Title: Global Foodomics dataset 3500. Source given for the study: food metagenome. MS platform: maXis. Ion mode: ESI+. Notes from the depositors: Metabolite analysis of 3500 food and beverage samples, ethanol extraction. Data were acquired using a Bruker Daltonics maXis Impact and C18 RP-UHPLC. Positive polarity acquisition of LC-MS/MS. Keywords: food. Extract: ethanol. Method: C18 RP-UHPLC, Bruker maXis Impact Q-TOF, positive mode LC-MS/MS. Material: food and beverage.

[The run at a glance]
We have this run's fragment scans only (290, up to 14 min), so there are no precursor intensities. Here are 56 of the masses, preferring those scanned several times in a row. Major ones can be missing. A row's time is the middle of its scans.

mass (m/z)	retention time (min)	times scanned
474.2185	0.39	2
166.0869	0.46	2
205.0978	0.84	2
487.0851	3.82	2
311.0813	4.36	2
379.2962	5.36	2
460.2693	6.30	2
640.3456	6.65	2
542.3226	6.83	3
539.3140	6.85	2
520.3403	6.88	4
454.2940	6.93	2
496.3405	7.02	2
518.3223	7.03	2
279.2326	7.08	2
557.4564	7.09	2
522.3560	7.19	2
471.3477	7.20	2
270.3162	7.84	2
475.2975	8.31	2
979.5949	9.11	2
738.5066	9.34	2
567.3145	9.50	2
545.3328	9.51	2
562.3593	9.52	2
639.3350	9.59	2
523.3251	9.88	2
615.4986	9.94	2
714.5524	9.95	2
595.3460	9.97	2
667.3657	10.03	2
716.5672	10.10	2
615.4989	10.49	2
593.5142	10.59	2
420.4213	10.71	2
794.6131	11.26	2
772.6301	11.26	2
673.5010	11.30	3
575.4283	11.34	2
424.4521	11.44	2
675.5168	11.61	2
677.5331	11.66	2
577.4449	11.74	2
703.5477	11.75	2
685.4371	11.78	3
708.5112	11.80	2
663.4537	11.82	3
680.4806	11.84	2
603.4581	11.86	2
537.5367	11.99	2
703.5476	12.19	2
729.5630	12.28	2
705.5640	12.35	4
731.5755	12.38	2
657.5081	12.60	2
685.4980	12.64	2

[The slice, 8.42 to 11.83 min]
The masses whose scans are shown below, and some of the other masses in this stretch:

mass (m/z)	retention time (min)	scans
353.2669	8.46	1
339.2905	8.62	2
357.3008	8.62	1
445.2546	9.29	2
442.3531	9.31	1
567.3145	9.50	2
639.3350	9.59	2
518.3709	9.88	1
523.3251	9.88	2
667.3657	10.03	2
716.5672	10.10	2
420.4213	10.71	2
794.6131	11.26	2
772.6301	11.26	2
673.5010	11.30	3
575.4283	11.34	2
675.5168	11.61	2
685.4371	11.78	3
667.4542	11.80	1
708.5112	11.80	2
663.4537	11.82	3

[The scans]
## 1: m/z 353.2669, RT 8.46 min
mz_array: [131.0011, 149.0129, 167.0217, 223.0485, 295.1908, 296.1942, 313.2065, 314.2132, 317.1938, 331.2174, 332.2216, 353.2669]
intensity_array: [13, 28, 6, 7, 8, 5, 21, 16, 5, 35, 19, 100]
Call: Composition C19H38NaO4+; not identified further. Another ion of the same compound would help confirm this. Much of the strong signal is not assigned to this ion.

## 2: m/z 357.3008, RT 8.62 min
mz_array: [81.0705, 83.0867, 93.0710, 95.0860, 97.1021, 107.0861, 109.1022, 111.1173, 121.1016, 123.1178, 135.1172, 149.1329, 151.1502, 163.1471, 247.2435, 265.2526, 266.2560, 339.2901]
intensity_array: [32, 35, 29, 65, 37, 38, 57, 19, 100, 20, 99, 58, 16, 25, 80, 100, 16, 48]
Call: Lipid MG 18:1 (C21H40O4, [M+H]+), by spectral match. Double-bond position and branching are not determined. (monoacylglycerol).
Assigned peaks:
  m/z 339.2901 C21H39O3+
  m/z 265.2526 C18H33O+
  m/z 247.2435 C18H31+
  m/z 149.1329 C11H17+
  m/z 135.1172 C10H15+
  m/z 123.1178 C9H15+
  m/z 121.1016 C9H13+
  m/z 111.1173 C8H15+
  m/z 109.1022 C8H13+
  m/z 107.0861 C8H11+
  m/z 97.1021 C7H13+
  m/z 95.0860 C7H11+
  m/z 93.0710 C7H9+
  m/z 83.0867 C6H11+
  m/z 81.0705 C6H9+

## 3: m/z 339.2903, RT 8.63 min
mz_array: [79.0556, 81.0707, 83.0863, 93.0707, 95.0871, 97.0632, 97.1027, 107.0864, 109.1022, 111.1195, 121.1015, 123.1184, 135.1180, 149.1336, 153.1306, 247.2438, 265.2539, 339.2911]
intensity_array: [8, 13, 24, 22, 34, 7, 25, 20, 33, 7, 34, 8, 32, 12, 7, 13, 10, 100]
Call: Elutes with scan 2, and together they fit one molecule, C21H40O4, as [M+H]+ there and [M+H-H2O]+ here. So this ion is probably C21H39O3+.
Assigned peaks:
  m/z 339.2911 C21H39O3+ (precursor)
  m/z 265.2539 C18H33O+
  m/z 247.2438 C18H31+
  m/z 149.1336 C11H17+
  m/z 135.1180 C10H15+
  m/z 121.1015 C9H13+
  m/z 109.1022 C8H13+
  m/z 107.0864 C8H11+
  m/z 93.0707 C7H9+
  m/z 83.0863 C6H11+
  m/z 81.0707 C6H9+

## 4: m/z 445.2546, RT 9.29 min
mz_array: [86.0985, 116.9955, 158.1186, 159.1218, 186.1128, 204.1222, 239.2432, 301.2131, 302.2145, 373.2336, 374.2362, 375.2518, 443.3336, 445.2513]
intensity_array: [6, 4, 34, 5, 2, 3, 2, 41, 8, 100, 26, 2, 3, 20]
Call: Fragments with one fitting formula: 158.1186 C8H16NO2+. Formula candidates: C21H37N2O8+, score 0.24. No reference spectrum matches.

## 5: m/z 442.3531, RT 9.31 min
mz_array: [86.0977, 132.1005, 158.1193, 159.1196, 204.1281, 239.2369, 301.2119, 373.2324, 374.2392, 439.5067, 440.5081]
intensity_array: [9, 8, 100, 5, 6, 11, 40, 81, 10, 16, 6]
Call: Best ion formula, uncertain: C25H48NO5+. Much of the strong signal is not assigned to this ion.

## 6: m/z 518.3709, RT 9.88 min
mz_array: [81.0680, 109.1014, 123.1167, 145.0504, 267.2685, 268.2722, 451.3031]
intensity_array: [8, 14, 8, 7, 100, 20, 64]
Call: Ion C27H52NO8+, likely [M+NH4]+ of C27H48O8; structure open. Another ion of the same compound would help confirm this. Confidence 0.72.
Assigned peaks:
  m/z 267.2685 C18H35O+
  m/z 145.0504 C6H9O4+
  m/z 123.1167 C9H15+
  m/z 109.1014 C8H13+

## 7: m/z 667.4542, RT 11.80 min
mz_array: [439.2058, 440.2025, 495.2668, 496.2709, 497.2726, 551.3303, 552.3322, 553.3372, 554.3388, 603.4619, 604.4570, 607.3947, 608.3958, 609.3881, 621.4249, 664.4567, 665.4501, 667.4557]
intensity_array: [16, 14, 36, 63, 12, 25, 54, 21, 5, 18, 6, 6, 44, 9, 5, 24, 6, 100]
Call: Formula candidates: C36H63N2O9+, score 0.08. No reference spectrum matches.

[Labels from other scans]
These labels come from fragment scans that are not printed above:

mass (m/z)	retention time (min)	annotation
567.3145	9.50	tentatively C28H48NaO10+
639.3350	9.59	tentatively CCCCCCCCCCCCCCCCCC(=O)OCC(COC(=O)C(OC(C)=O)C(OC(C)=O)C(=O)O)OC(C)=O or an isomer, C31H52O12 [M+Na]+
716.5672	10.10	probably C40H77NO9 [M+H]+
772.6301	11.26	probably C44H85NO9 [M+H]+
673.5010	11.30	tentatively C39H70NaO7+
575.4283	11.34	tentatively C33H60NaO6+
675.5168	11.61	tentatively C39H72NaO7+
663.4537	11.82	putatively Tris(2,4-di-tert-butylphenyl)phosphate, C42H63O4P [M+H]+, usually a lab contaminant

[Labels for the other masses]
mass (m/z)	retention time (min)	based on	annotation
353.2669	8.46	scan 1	probably C19H38NaO4+ (the spectrum may be mixed)
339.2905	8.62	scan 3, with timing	probably [M+H-H2O]+ of the molecule that gives 357.3008 (putatively MG 18:1)
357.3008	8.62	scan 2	putatively MG 18:1, C21H40O4 [M+H]+
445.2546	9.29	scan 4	no label
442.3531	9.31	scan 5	tentatively C25H48NO5+ (the spectrum may be mixed)
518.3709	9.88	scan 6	probably C27H48O8 [M+NH4]+
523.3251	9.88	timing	probably [M+Na]+ of the molecule that gives 518.3709 (C27H48O8)
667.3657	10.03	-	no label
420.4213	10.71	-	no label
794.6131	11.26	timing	probably [M+Na]+ of the molecule that gives 772.6301 (C44H85NO9)
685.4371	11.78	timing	probably [M+Na]+ of the molecule that gives 663.4537 (putatively Tris(2,4-di-tert-butylphenyl)phosphate), usually a lab contaminant
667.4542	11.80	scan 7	no label
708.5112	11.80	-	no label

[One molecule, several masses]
- At 8.62 min, 2 masses probably come from one molecule, putatively MG 18:1 (C21H40O4): 357.3008 [M+H]+ and 339.2905 [M+H-H2O]+.
- At 9.88 min, 2 masses probably come from one molecule, C27H48O8: 518.3709 [M+NH4]+ and 523.3251 [M+Na]+.
- At 11.26 min, 2 masses probably come from one molecule, C44H85NO9: 772.6301 [M+H]+ and 794.6131 [M+Na]+.
- At 11.82 min, 2 masses probably come from one molecule, putatively Tris(2,4-di-tert-butylphenyl)phosphate (C42H63O4P), usually a lab contaminant: 663.4537 [M+H]+ and 685.4371 [M+Na]+.